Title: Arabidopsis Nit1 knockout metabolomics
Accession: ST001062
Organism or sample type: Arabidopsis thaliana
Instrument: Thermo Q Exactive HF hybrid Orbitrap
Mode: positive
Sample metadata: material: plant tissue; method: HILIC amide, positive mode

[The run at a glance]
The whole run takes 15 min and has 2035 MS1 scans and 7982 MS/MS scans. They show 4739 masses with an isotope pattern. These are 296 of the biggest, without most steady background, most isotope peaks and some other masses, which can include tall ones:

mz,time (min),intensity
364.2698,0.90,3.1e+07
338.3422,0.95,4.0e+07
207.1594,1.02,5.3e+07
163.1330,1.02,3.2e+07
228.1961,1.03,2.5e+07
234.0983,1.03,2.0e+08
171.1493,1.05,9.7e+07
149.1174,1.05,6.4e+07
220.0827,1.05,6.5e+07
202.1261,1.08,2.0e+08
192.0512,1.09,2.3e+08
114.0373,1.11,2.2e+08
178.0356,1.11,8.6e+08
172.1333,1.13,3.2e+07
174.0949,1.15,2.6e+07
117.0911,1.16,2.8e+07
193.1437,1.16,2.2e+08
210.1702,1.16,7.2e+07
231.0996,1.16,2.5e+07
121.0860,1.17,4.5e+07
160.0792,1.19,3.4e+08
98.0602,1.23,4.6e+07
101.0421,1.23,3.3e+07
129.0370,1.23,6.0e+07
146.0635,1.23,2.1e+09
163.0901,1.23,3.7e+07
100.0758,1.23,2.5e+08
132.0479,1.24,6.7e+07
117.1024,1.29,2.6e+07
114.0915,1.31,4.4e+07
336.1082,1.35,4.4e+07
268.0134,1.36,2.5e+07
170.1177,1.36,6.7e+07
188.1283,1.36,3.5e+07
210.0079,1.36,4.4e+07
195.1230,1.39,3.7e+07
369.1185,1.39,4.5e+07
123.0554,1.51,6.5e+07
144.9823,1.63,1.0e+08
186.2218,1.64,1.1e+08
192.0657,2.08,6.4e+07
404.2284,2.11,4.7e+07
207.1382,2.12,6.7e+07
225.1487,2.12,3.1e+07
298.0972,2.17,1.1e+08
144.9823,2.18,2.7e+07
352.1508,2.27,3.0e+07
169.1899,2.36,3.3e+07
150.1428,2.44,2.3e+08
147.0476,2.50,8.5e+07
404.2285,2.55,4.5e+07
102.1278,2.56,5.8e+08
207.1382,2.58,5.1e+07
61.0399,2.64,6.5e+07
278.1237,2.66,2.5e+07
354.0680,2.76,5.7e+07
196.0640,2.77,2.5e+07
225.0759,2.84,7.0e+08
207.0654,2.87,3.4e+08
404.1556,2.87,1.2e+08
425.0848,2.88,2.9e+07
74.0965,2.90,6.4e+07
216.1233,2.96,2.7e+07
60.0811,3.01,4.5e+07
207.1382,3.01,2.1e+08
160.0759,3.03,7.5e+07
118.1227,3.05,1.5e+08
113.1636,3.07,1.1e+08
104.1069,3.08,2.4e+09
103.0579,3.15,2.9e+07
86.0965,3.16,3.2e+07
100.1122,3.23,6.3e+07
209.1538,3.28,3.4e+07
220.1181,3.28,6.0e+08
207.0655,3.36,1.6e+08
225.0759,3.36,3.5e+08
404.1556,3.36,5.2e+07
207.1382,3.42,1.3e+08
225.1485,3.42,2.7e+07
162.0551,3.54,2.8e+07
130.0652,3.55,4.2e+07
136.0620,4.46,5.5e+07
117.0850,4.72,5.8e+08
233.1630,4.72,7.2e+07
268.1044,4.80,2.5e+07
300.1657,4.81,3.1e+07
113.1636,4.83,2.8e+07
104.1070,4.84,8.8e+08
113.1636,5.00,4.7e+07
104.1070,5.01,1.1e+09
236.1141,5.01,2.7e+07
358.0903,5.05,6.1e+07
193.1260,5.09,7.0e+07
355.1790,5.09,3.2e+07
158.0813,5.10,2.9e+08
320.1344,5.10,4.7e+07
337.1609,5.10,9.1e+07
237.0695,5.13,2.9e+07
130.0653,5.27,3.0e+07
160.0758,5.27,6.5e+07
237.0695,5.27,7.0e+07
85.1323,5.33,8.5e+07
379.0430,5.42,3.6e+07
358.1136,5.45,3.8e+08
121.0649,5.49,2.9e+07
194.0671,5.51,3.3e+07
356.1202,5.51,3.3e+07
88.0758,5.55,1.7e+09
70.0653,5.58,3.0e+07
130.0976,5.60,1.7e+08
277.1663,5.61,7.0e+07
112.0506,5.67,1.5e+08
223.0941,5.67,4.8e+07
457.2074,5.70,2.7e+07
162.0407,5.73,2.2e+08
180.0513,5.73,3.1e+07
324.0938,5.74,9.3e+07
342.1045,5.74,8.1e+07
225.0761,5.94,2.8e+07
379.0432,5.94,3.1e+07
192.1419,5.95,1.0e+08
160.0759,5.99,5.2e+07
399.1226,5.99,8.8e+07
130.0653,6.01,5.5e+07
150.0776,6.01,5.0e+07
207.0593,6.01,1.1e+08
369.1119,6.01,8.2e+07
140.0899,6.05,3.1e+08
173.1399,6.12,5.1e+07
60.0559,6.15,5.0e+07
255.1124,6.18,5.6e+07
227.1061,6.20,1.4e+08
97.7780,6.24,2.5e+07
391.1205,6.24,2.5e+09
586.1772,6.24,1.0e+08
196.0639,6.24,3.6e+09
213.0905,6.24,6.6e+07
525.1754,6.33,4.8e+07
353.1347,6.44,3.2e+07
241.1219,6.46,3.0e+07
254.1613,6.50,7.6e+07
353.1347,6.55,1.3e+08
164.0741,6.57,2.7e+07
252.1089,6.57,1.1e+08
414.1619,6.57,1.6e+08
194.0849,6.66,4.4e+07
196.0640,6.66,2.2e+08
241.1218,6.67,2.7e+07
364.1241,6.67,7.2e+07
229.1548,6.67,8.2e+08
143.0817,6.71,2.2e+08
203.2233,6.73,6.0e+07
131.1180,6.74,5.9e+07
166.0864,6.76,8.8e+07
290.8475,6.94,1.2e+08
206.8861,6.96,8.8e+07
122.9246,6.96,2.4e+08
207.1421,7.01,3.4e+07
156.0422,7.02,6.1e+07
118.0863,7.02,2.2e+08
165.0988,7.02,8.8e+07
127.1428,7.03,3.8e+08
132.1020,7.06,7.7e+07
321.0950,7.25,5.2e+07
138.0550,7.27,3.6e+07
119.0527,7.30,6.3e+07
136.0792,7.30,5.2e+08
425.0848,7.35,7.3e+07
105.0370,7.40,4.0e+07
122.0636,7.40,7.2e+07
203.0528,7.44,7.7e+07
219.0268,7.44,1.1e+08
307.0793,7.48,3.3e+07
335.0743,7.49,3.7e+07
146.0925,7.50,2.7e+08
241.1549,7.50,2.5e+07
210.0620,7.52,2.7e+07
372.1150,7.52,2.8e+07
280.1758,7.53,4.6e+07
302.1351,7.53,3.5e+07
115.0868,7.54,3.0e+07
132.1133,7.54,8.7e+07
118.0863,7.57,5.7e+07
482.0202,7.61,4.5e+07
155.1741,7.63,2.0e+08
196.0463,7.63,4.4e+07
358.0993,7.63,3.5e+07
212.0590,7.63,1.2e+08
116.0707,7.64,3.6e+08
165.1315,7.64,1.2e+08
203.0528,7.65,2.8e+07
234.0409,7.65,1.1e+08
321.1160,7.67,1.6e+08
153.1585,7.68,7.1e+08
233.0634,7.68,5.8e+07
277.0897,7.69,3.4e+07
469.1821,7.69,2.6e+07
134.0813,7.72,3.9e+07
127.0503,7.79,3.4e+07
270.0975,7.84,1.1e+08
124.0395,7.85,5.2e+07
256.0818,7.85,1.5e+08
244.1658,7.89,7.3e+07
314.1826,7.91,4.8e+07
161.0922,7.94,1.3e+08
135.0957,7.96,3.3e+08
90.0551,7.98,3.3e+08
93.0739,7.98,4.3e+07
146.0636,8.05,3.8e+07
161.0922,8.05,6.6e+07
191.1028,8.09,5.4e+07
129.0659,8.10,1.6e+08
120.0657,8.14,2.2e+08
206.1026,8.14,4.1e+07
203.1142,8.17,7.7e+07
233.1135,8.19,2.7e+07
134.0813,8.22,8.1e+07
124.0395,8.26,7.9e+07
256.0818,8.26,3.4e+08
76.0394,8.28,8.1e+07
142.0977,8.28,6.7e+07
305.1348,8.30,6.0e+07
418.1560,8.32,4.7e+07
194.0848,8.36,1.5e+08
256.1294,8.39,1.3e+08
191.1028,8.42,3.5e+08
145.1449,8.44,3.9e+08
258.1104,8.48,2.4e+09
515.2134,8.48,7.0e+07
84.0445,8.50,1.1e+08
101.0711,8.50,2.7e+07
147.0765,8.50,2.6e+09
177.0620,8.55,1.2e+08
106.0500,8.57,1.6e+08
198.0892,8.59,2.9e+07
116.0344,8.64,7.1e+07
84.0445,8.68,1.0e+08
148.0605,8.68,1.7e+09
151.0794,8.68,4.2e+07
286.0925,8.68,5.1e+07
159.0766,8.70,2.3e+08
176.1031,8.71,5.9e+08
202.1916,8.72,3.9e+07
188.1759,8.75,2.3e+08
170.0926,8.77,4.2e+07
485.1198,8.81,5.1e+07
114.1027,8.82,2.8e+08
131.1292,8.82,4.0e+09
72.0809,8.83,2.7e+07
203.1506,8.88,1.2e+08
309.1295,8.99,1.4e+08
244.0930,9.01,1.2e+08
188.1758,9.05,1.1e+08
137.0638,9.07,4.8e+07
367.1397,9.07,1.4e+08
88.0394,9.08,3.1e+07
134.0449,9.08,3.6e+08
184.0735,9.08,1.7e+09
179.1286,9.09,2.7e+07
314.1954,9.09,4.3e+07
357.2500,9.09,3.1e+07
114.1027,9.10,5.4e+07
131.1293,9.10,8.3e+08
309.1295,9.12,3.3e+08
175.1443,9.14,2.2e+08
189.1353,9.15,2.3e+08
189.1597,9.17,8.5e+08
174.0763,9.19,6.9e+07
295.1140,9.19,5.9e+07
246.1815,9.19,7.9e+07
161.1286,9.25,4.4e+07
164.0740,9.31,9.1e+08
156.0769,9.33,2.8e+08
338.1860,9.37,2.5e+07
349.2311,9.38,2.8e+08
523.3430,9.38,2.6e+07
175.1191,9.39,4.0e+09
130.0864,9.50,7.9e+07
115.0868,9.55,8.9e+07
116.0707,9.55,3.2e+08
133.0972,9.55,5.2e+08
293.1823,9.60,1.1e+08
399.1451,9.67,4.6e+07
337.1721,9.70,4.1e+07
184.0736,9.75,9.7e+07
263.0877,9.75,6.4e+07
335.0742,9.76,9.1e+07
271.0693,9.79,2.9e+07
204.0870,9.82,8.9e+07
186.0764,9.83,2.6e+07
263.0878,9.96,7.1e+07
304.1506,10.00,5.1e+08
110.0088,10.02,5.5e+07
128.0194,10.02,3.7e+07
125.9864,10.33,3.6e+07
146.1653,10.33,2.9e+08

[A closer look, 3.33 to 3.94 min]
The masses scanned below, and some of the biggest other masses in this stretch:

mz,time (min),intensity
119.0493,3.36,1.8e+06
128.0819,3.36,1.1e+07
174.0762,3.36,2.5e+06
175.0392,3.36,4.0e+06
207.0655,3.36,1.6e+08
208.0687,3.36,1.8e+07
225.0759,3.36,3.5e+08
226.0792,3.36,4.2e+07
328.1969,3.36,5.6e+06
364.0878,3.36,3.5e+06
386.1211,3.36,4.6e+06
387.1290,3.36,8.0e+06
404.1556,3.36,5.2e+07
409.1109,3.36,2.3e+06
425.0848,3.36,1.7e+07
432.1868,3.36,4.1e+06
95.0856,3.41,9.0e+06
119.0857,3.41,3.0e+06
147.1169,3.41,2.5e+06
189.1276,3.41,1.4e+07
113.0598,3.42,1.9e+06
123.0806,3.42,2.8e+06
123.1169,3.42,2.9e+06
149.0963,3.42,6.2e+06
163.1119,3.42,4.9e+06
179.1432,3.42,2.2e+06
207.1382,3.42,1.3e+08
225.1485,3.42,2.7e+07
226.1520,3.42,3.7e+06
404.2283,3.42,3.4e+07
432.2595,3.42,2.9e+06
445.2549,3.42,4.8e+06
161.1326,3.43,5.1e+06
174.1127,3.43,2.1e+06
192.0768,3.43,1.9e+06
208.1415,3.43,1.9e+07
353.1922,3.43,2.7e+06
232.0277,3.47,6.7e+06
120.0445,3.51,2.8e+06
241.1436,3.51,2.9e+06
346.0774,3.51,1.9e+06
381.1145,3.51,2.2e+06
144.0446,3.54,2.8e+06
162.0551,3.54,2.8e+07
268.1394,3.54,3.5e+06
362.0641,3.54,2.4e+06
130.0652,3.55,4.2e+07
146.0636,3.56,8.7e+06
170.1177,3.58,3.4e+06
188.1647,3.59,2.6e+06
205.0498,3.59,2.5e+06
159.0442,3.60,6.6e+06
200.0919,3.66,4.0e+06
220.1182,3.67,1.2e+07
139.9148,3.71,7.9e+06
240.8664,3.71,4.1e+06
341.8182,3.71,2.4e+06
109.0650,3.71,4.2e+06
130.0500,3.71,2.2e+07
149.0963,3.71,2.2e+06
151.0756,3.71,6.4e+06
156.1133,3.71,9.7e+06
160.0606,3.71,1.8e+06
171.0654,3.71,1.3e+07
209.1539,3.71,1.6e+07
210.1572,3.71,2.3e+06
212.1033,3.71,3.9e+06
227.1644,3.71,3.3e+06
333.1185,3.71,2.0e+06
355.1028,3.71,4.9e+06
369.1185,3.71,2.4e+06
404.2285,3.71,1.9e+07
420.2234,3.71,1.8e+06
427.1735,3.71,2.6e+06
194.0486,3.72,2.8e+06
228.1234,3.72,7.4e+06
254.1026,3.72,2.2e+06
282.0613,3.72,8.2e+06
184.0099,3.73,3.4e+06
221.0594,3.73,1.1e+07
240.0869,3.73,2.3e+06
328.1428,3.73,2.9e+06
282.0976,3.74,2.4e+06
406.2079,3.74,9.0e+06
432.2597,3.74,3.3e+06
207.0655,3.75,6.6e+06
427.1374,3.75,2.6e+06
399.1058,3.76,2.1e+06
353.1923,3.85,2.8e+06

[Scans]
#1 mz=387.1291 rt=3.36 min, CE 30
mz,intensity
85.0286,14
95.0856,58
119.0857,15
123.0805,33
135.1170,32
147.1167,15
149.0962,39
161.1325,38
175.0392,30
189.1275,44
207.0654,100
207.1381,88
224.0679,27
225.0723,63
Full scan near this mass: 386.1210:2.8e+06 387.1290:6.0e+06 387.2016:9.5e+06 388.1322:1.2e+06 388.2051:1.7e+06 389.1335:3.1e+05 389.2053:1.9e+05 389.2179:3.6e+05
Tentatively Sinapoylhexoside, COc1cc(C=CC(=O)OC2OC(CO)C(O)C(O)C2O)cc(OC)c1O or a related isomer (C17H22O10, [M+H]+). The spectrum may be mixed.
Peak assignments:
224.0679 C11H12O5+•
207.1381 C13H19O2+
207.0654 C11H11O4+
189.1275 C13H17O+
175.0392 C10H7O3+
161.1325 C12H17+
149.0962 C10H13O+
147.1167 C11H15+
135.1170 C10H15+
123.0805 C8H11O+
119.0857 C9H11+
95.0856 C7H11+
85.0286 C4H5O2+

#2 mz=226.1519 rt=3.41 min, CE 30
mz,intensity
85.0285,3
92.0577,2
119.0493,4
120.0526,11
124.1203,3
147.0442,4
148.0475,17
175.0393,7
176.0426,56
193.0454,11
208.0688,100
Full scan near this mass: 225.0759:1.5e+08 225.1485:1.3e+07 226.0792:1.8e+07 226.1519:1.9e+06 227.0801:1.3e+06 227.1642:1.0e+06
Ion formula C13H21O3+; adduct and structure open. What was isolated is the M+1 isotope of that ion. The spectrum may be mixed.

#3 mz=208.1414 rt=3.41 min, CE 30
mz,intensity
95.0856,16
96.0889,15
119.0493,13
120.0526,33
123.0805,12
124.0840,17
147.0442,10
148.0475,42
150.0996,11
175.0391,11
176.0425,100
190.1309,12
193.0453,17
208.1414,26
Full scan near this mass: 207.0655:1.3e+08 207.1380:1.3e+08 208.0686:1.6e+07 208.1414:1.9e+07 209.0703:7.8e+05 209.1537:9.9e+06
Tentative composition C13H19O2+. What was isolated is the M+1 isotope of that ion.

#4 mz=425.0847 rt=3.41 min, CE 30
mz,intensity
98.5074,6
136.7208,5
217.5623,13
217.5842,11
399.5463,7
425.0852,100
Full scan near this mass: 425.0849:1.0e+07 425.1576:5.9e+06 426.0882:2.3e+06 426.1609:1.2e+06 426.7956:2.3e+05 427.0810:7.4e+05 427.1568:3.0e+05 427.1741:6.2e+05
Appears at about the same time as scan 1, and together they fit one molecule, C17H22O10, as [M+H]+ there and [M+K]+ here. So this ion is probably C17H22KO10+.

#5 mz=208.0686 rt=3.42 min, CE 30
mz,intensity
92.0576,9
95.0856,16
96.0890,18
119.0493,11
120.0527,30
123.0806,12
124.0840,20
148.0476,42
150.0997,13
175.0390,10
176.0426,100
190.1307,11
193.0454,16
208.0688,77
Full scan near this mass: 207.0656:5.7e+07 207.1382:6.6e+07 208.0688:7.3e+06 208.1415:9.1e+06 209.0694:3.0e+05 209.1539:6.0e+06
Ion formula C11H11O4+; adduct and structure open. What was isolated is the M+1 isotope of that ion. The spectrum may be mixed.

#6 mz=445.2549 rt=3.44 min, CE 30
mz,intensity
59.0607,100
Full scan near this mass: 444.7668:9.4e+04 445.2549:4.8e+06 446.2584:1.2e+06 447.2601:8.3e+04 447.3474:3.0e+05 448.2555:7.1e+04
Ion formula C21H37N2O8+; adduct and structure open. Another ion of the same compound would help confirm this.
Peak assignments:
59.0607 C2H7N2+

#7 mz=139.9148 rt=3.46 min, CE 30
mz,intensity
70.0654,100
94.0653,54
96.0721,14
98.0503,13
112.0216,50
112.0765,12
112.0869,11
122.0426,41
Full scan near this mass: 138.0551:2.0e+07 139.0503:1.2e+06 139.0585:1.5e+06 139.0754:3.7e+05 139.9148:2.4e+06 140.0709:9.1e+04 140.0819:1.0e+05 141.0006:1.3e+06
No confident formula. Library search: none.

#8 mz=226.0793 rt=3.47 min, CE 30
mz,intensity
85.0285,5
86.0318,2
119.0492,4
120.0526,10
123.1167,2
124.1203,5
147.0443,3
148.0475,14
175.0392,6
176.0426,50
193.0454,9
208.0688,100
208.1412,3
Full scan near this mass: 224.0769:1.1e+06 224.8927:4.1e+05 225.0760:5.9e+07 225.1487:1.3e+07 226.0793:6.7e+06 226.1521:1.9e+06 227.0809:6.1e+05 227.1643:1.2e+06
Ion formula C11H13O5+; adduct and structure open. What was isolated is the M+1 isotope of that ion.

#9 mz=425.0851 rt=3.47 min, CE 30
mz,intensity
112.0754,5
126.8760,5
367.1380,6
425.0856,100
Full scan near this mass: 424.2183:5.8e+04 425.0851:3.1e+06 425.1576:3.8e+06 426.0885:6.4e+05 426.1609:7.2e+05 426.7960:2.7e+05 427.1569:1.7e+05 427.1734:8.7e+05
Comes out with scan 1, and the two masses fit one molecule, C17H22O10, as [M+H]+ there and [M+K]+ here. That would make the ion C17H22KO10+.

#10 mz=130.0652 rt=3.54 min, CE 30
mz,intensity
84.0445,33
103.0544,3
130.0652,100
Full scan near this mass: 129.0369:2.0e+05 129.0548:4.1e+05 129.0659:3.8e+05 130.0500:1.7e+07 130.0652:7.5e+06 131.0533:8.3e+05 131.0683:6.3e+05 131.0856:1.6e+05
Tentative composition C9H8N+. A better scan would help confirm this. The spectrum may be mixed.

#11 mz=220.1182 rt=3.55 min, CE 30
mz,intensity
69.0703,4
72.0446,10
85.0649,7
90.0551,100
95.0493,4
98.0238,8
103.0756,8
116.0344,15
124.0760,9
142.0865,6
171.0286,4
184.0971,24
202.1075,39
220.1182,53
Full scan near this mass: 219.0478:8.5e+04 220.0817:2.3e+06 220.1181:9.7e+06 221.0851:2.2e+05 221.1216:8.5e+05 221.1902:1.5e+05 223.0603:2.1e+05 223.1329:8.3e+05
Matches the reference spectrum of pantothenic acid. Formula C9H17NO5, ion [M+H]+, structure CC(C)(CO)C(O)C(=O)NCCC(=O)O. Class: Organooxygen compounds.
Peak assignments:
220.1182 precursor
202.1075 C9H16NO4+
184.0971 C9H14NO3+
142.0865 C7H12NO2+
124.0760 C7H10NO+
116.0344 C4H6NO3+ (piece *C(=O)NCCC(=O)O)
103.0756 C5H11O2+ (piece *C(O)C(C)(C)CO)
98.0238 C4H4NO2+
95.0493 C6H7O+
90.0551 C3H8NO2+
85.0649 C5H9O+
72.0446 C3H6NO+
69.0703 C5H9+

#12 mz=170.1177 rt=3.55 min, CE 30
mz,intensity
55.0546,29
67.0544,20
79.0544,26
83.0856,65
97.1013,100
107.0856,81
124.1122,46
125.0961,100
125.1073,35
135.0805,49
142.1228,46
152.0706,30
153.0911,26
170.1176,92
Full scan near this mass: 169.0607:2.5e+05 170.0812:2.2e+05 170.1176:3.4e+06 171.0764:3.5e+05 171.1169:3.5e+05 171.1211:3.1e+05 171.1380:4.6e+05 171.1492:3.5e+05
Ion formula C9H16NO2+; adduct and structure open.
Peak assignments:
170.1176 precursor
153.0911 C9H13O2+
142.1228 C8H16NO+
135.0805 C9H11O+
125.0961 C8H13O+
124.1122 C8H14N+
107.0856 C8H11+
97.1013 C7H13+
83.0856 C6H11+
79.0544 C6H7+
67.0544 C5H7+
55.0546 C4H7+

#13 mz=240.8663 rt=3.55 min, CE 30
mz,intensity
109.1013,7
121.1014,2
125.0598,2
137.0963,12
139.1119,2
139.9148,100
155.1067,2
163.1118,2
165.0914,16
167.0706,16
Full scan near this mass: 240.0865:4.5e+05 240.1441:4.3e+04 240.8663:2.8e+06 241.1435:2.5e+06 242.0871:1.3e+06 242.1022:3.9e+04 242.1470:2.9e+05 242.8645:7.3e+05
No confident formula. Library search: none.

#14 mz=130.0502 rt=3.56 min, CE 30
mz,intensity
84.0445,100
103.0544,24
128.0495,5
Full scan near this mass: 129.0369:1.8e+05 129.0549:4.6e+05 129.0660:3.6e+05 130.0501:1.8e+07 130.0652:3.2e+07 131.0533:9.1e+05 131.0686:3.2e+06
Ion C5H8NO3+, likely [M+H]+ of C5H7NO3; structure open. The spectrum may be mixed.
Peak assignments:
84.0445 C4H6NO+
Structure candidates for C5H7NO3 [M+H]+, most likely first:
Pyroglutamic acid, O=C1CCC(C(=O)O)N1: 25%
other: 75%

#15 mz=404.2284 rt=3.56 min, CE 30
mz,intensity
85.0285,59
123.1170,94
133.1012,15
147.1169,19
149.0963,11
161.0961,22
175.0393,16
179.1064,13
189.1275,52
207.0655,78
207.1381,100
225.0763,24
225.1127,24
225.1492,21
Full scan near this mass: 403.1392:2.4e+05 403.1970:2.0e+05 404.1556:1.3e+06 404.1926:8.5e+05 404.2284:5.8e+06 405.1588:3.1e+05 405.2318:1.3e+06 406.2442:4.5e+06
Ion C19H34NO8+, likely [M+NH4]+ of C19H30O8; structure open.
Peak assignments:
225.1492 C13H21O3+
225.1127 C12H17O4+
207.1381 C13H19O2+
207.0655 C11H11O4+
189.1275 C13H17O+
179.1064 C11H15O2+
175.0393 C10H7O3+
161.0961 C11H13O+
149.0963 C10H13O+
147.1169 C11H15+
133.1012 C10H13+
123.1170 C9H15+
85.0285 C4H5O2+

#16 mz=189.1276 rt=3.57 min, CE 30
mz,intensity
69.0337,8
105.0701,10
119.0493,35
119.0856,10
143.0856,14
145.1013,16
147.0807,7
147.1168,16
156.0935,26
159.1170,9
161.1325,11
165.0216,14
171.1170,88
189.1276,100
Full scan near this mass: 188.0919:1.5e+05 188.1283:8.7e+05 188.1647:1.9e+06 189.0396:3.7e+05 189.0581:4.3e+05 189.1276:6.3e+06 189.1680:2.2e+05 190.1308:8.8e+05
Ion formula C13H17O+; adduct and structure open.
Peak assignments:
189.1276 precursor
171.1170 C13H15+
161.1325 C12H17+
159.1170 C12H15+
156.0935 C12H12+•
147.1168 C11H15+
147.0807 C10H11O+
145.1013 C11H13+
143.0856 C11H11+
119.0856 C9H11+
119.0493 C8H7O+
105.0701 C8H9+
69.0337 C4H5O+

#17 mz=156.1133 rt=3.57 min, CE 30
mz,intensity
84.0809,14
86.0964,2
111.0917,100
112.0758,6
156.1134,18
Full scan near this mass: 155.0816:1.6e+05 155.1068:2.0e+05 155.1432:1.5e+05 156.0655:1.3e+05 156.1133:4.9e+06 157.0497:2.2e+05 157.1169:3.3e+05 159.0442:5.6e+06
Ion C7H14N3O+, likely [M+H]+ of C7H13N3O; structure open. Likely class: Carboxylic acids and derivatives.
Peak assignments:
156.1134 precursor
112.0758 C6H10NO+
111.0917 C6H11N2+
84.0809 C5H10N+

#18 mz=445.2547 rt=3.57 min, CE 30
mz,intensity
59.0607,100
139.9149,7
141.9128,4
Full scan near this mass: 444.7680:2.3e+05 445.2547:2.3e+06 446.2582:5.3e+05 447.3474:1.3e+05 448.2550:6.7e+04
Ion formula C21H37N2O8+; adduct and structure open. Another ion of the same compound would help confirm this.
Peak assignments:
59.0607 C2H7N2+

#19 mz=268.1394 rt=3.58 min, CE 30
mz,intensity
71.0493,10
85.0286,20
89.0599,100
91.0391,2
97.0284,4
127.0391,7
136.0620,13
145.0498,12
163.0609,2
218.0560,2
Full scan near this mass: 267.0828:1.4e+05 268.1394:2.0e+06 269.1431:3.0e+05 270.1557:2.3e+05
Ion formula C10H22NO7+; adduct and structure open.
Peak assignments:
145.0498 C6H9O4+
127.0391 C6H7O3+
97.0284 C5H5O2+
89.0599 C4H9O2+
85.0286 C4H5O2+
71.0493 C4H7O+

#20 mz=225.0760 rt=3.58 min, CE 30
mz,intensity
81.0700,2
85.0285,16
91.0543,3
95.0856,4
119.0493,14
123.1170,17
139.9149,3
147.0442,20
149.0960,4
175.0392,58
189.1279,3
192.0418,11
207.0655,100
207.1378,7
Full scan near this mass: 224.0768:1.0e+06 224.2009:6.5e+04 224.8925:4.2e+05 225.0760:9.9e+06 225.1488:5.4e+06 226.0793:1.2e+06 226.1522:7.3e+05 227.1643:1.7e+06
[M+H]+ of Sinapic acid (C11H12O5); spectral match. COc1cc(C=CC(=O)O)cc(OC)c1O Regioisomers cannot be ruled out by MS2. Compound class: Cinnamic acids and derivatives.
Peak assignments:
207.0655 C11H11O4+
192.0418 C10H8O4+•
175.0392 C10H7O3+
147.0442 C9H7O2+ coumaroyl acylium
119.0493 C8H7O+
91.0543 C7H7+ benzyl/tropylium

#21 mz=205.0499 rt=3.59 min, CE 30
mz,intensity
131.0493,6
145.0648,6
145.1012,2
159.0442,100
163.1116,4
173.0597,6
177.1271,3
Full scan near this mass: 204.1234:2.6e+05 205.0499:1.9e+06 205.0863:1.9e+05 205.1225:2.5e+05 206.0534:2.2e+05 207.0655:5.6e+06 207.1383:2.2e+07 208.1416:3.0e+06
Tentatively 2-(2-oxochromen-8-yl)acetic acid, O=C(O)Cc1cccc2ccc(=O)oc12 (C11H8O4, [M+H]+).
Peak assignments:
159.0442 C10H7O2+
131.0493 C9H7O+
Structure candidates for C11H8O4 [M+H]+, most likely first:
2-(2-oxochromen-8-yl)acetic acid, O=C(O)Cc1cccc2ccc(=O)oc12: 56%
2-(1-oxoisochromen-3-yl)acetic acid, O=C(O)Cc1cc2ccccc2c(=O)o1: 4%
2-(2-oxochromen-3-yl)acetic acid, O=C(O)Cc1cc2ccccc2oc1=O: 4%
other: 36%

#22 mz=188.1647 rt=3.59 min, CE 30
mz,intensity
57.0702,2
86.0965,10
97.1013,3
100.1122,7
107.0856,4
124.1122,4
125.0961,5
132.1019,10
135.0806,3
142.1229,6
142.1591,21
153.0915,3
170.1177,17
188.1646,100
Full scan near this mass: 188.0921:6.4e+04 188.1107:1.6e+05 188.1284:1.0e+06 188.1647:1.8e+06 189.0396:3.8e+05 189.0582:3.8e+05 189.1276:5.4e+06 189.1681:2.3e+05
Ion C10H22NO2+, likely [M+H]+ of C10H21NO2; structure open. Likely class: Carboxylic acids and derivatives.
Peak assignments:
188.1646 precursor
142.1591 C9H20N+
142.1229 C8H16NO+
132.1019 C6H14NO2+
125.0961 C8H13O+
124.1122 C8H14N+
107.0856 C8H11+
100.1122 C6H14N+
97.1013 C7H13+
86.0965 C5H12N+
57.0702 C4H9+

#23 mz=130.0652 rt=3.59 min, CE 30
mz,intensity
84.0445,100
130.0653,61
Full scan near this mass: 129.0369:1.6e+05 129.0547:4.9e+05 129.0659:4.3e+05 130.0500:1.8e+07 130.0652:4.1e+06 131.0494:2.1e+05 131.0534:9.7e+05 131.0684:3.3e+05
Tentative composition C9H8N+. A better scan would help confirm this. Some main peaks are unassigned, so the spectrum may be mixed. The spectrum may be mixed.

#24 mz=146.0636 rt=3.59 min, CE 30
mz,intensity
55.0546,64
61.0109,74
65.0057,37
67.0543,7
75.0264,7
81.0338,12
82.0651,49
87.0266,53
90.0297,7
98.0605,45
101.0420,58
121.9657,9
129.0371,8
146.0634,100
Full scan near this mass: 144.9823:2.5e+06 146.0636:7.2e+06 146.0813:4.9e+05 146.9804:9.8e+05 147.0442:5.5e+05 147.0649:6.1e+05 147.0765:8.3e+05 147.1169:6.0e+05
Ion formula C6H12NOS+; adduct and structure open. Likely class: Sulfoxides.
Peak assignments:
146.0634 precursor
129.0371 C6H9OS+
101.0420 C5H9S+
98.0605 C5H8NO+
87.0266 C4H7S+
82.0651 C5H8N+
81.0338 C5H5O+
75.0264 C3H7S+
67.0543 C5H7+
65.0057 CH5OS+
61.0109 C2H5S+
55.0546 C4H7+

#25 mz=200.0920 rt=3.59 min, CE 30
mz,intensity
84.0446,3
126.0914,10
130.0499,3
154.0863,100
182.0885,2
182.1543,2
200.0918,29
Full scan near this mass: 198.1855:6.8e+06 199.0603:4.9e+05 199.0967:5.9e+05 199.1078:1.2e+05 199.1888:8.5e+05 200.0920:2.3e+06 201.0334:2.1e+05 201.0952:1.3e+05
Ion formula C9H14NO4+; adduct and structure open.
Peak assignments:
200.0918 precursor
154.0863 C8H12NO2+
126.0914 C7H12NO+

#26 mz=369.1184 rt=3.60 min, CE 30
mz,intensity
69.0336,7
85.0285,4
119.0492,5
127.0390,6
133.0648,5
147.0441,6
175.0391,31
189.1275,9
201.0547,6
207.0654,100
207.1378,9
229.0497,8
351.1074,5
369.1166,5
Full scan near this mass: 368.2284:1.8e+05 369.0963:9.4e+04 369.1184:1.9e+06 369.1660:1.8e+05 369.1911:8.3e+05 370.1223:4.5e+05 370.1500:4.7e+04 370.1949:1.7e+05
Tentatively Sinapoylhexoside, COc1cc(C=CC(=O)OC2OC(CO)C(O)C(O)C2O)cc(OC)c1O or a related isomer (C17H22O10, [M+H-H2O]+).
Peak assignments:
369.1166 precursor
351.1074 C17H19O8+
207.1378 C13H19O2+
207.0654 C11H11O4+
201.0547 C12H9O3+
189.1275 C13H17O+
175.0391 C10H7O3+
147.0441 C9H7O2+
133.0648 C9H9O+
127.0390 C6H7O3+
119.0492 C8H7O+
85.0285 C4H5O2+
69.0336 C4H5O+
Structure candidates for C17H22O10 [M+H-H2O]+, most likely first:
Sinapoylhexoside, COc1cc(C=CC(=O)OC2OC(CO)C(O)C(O)C2O)cc(OC)c1O: 28%
COc1cc(C=CC(=O)OC(C=O)C(O)C(O)C(O)CO)cc(OC)c1O: 7%
COc1cc(C=CC(=O)OC2C(O)OC(CO)C(O)C2O)cc(OC)c1O (in silico): 3%
other: 62%

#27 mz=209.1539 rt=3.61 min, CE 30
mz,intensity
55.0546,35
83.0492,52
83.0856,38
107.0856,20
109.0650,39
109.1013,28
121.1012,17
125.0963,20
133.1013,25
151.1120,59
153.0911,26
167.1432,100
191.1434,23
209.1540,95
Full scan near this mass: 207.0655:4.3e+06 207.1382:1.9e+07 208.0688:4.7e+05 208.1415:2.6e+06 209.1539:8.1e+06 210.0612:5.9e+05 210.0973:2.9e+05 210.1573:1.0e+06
Ion formula C13H21O2+; adduct and structure open.
Peak assignments:
209.1540 precursor
191.1434 C13H19O+
167.1432 C11H19O+
153.0911 C9H13O2+
151.1120 C10H15O+
133.1013 C10H13+
125.0963 C8H13O+
121.1012 C9H13+
109.1013 C8H13+
109.0650 C7H9O+
107.0856 C8H11+
83.0856 C6H11+
83.0492 C5H7O+
55.0546 C4H7+

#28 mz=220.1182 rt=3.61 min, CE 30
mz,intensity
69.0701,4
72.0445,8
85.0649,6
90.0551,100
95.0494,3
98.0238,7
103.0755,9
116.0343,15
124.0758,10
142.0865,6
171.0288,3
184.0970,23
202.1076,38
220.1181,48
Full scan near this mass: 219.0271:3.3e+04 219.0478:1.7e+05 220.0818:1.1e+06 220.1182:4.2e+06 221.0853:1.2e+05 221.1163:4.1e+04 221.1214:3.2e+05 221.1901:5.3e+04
Level 2: pantothenic acid | C9H17NO5 | [M+H]+ | OC(C(=O)NCCC(=O)O)C(C)(C)CO. Belongs to Organooxygen compounds.
Peak assignments:
220.1181 precursor
202.1076 C9H16NO4+
184.0970 C9H14NO3+
142.0865 C7H12NO2+
124.0758 C7H10NO+
116.0343 C4H6NO3+ (piece *C(=O)NCCC(=O)O)
103.0755 C5H11O2+ (piece *C(O)C(C)(C)CO)
98.0238 C4H4NO2+
95.0494 C6H7O+
90.0551 C3H8NO2+
85.0649 C5H9O+
72.0445 C3H6NO+
69.0701 C5H9+

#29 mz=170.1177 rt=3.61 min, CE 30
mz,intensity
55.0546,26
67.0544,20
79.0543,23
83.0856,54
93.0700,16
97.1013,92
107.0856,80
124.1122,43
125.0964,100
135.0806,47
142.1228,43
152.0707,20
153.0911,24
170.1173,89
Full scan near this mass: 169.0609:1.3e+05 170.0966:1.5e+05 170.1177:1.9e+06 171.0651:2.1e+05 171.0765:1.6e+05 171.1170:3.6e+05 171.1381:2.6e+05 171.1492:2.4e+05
Ion formula C9H16NO2+; adduct and structure open.
Peak assignments:
170.1173 precursor
153.0911 C9H13O2+
142.1228 C8H16NO+
135.0806 C9H11O+
125.0964 C8H13O+
124.1122 C8H14N+
107.0856 C8H11+
97.1013 C7H13+
93.0700 C7H9+
83.0856 C6H11+
79.0543 C6H7+
67.0544 C5H7+
55.0546 C4H7+

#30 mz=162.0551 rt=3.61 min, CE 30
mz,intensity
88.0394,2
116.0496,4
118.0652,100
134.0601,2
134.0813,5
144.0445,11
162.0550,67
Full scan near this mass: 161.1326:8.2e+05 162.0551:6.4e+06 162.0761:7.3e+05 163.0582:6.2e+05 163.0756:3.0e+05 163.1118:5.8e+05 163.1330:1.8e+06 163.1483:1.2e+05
Level 2: Indole-3-carboxylic acid | C9H7NO2 | [M+H]+ | O=C(O)c1c[nH]c2ccccc12.
Peak assignments:
162.0550 precursor
144.0445 C9H6NO+
134.0601 C8H8NO+
118.0652 C8H8N+
116.0496 C8H6N+

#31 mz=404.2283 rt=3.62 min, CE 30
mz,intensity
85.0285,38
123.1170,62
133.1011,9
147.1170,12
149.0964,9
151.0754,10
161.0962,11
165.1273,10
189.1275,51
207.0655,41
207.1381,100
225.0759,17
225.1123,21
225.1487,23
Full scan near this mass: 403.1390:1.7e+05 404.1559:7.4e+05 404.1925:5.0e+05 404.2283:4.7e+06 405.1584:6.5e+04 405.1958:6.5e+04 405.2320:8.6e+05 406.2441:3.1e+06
Ion C19H34NO8+, likely [M+NH4]+ of C19H30O8; structure open.
Peak assignments:
225.1487 C13H21O3+
225.1123 C12H17O4+
207.1381 C13H19O2+
207.0655 C11H11O4+
189.1275 C13H17O+
165.1273 C11H17O+
161.0962 C11H13O+
151.0754 C9H11O2+
149.0964 C10H13O+
147.1170 C11H15+
133.1011 C10H13+
123.1170 C9H15+
85.0285 C4H5O2+

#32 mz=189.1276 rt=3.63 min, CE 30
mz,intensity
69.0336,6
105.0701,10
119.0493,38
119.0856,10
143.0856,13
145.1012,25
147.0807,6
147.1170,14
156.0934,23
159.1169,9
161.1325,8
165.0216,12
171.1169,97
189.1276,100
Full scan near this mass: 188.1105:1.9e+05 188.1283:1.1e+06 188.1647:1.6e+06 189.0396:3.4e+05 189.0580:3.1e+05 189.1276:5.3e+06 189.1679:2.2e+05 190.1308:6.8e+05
Ion formula C13H17O+; adduct and structure open.
Peak assignments:
189.1276 precursor
171.1169 C13H15+
161.1325 C12H17+
159.1169 C12H15+
156.0934 C12H12+•
147.1170 C11H15+
147.0807 C10H11O+
145.1012 C11H13+
143.0856 C11H11+
119.0856 C9H11+
119.0493 C8H7O+
105.0701 C8H9+
69.0336 C4H5O+

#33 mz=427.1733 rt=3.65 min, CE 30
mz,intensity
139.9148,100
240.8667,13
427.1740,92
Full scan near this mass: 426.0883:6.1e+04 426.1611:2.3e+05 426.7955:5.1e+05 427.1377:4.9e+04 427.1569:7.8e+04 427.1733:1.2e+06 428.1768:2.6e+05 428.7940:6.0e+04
Ion formula C19H32KO8+; adduct and structure open. Another ion of the same compound would help confirm this. Some main peaks are unassigned, so the spectrum may be mixed.

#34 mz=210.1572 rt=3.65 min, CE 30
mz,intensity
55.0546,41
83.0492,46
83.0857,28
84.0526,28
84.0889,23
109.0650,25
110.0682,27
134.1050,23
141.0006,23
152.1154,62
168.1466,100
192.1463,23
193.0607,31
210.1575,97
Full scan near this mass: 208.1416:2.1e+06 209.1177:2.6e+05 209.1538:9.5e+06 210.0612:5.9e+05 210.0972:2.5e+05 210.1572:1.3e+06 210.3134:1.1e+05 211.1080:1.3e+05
Ion formula C13H21O2+; adduct and structure open. What was isolated is the M+1 isotope of that ion.

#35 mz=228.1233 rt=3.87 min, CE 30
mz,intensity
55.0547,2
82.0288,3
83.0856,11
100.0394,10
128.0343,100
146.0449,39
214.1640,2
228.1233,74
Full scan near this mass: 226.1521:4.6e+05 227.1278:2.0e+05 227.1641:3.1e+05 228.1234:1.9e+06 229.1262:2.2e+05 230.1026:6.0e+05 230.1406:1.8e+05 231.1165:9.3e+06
Ion formula C11H18NO4+; adduct and structure open.
Peak assignments:
228.1233 precursor
146.0449 C5H8NO4+
128.0343 C5H6NO3+
100.0394 C4H6NO2+
83.0856 C6H11+

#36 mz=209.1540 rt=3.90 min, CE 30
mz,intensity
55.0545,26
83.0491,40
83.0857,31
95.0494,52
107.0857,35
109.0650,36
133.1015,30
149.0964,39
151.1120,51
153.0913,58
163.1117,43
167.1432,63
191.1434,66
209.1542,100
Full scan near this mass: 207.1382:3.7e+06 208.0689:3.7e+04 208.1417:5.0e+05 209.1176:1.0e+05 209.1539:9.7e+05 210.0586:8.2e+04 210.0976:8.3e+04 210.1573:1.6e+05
Ion formula C13H21O2+; adduct and structure open.
Peak assignments:
209.1542 precursor
191.1434 C13H19O+
167.1432 C11H19O+
163.1117 C11H15O+
153.0913 C9H13O2+
151.1120 C10H15O+
149.0964 C10H13O+
133.1015 C10H13+
109.0650 C7H9O+
107.0857 C8H11+
95.0494 C6H7O+
83.0857 C6H11+
83.0491 C5H7O+
55.0545 C4H7+

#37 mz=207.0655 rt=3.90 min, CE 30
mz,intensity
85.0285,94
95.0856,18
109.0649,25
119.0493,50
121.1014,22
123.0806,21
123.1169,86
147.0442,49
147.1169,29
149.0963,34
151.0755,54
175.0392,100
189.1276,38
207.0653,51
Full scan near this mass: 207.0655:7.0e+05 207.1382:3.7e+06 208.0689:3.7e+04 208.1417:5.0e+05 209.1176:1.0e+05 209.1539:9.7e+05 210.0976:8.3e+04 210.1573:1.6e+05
[M+H-H2O]+ of C11H12O5; probably Sinapic acid, COc1cc(C=CC(=O)O)cc(OC)c1O or a near isomer. The spectrum may be mixed.
Peak assignments:
207.0653 precursor
175.0392 C10H7O3+
151.0755 C9H11O2+
147.0442 C9H7O2+
123.0806 C8H11O+
119.0493 C8H7O+
109.0649 C7H9O+
85.0285 C4H5O2+
Structure candidates for C11H12O5 [M+H-H2O]+, most likely first:
Sinapic acid, COc1cc(C=CC(=O)O)cc(OC)c1O: 44%
3-hydroxy-1-(4-hydroxy-3,5-dimethoxyphenyl)prop-2-en-1-one, COc1cc(C(=O)C=CO)cc(OC)c1O: 4%
other: 52%

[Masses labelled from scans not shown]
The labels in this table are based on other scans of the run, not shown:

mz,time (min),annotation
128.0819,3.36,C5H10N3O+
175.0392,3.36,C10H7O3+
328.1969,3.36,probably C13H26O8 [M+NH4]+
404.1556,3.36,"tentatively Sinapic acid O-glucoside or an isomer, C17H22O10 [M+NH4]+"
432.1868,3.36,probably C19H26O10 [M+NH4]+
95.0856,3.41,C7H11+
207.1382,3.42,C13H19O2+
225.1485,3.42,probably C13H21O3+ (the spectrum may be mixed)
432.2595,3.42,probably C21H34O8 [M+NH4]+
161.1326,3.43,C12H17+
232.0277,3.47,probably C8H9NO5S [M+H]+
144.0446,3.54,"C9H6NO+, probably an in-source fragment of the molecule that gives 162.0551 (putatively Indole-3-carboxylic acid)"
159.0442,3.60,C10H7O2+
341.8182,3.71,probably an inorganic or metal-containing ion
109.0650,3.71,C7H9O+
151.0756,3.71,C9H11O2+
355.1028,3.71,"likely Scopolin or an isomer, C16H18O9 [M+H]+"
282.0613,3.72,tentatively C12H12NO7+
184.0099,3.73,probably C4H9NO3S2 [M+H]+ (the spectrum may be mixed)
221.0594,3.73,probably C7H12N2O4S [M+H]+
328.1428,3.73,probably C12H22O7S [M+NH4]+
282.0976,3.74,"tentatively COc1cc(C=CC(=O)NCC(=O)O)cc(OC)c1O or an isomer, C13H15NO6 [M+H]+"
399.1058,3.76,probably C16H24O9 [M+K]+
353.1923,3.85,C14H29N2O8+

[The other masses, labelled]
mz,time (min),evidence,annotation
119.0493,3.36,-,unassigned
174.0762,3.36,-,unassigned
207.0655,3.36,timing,probably [M+H-H2O]+ of the molecule that gives 225.0759 (putatively Sinapic acid)
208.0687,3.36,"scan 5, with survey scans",probably an isotope peak of 207.0655
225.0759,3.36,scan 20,"putatively Sinapic acid, C11H12O5 [M+H]+"
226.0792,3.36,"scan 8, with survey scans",probably an isotope peak of 225.0759
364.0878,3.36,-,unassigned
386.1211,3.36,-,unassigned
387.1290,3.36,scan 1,"tentatively Sinapoylhexoside or an isomer, C17H22O10 [M+H]+ (the spectrum may be mixed)"
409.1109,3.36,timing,probably [M+Na]+ of the molecule that gives 387.1290 (tentatively Sinapoylhexoside or an isomer)
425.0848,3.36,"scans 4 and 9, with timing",probably [M+K]+ of the molecule that gives 387.1290 (tentatively Sinapoylhexoside or an isomer)
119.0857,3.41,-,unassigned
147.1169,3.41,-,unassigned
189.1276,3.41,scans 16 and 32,C13H17O+
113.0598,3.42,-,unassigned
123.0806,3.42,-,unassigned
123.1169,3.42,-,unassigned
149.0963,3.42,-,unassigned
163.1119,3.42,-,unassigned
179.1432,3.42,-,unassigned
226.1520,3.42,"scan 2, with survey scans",probably an isotope peak of 225.1485
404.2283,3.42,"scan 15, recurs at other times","probably C19H30O8 [M+NH4]+ (perhaps background, or a peak's tail)"
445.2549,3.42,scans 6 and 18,probably C21H37N2O8+
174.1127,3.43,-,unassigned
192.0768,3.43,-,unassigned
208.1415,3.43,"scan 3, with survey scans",probably an isotope peak of 207.1382
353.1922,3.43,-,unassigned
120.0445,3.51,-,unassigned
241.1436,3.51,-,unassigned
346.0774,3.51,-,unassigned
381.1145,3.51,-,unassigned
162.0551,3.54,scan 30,"putatively Indole-3-carboxylic acid, C9H7NO2 [M+H]+"
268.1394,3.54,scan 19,C10H22NO7+
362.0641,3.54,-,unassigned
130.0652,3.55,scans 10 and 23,tentatively C9H8N+ (the spectrum may be mixed)
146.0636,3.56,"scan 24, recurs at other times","C6H12NOS+ (perhaps background, or a peak's tail)"
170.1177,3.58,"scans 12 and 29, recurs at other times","C9H16NO2+ (perhaps background, or a peak's tail)"
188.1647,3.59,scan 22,probably C10H21NO2 [M+H]+
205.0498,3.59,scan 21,"tentatively 2-(2-oxochromen-8-yl)acetic acid, C11H8O4 [M+H]+"
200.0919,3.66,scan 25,C9H14NO4+
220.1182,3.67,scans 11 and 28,"putatively pantothenic acid, C9H17NO5 [M+H]+"
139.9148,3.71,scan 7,unassigned
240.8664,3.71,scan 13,unassigned
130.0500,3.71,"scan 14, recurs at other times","probably C5H7NO3 [M+H]+ (the spectrum may be mixed) (perhaps background, or a peak's tail)"
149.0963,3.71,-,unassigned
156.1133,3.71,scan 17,probably C7H13N3O [M+H]+
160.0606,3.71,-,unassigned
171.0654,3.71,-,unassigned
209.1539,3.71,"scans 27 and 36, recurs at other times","C13H21O2+ (perhaps background, or a peak's tail)"
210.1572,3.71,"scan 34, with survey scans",probably an isotope peak of 209.1539
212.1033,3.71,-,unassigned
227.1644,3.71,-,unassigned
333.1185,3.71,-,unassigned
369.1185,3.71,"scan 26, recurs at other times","tentatively Sinapoylhexoside or an isomer, C17H22O10 [M+H-H2O]+ (perhaps background, or a peak's tail)"
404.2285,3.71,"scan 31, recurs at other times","probably C19H30O8 [M+NH4]+ (perhaps background, or a peak's tail)"
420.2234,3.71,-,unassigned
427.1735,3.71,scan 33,probably C19H32KO8+ (the spectrum may be mixed)
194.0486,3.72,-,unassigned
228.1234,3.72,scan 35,C11H18NO4+
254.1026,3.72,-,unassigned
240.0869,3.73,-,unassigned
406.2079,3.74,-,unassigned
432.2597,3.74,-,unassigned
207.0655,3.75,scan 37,"likely Sinapic acid or an isomer, C11H12O5 [M+H-H2O]+ (the spectrum may be mixed)"
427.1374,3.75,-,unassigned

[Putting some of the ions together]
- At 3.36 min, 2 masses probably come from one molecule, putatively Sinapic acid (C11H12O5): 225.0759 [M+H]+ and 207.0655 [M+H-H2O]+.
- At 3.36 min, 3 masses probably come from one molecule, tentatively Sinapoylhexoside or an isomer (C17H22O10): 387.1290 [M+H]+, 409.1109 [M+Na]+ and 425.0848 [M+K]+.
- At 3.54 min, 2 masses probably come from one molecule, putatively Indole-3-carboxylic acid (C9H7NO2): 162.0551 [M+H]+ and 144.0446 fragment.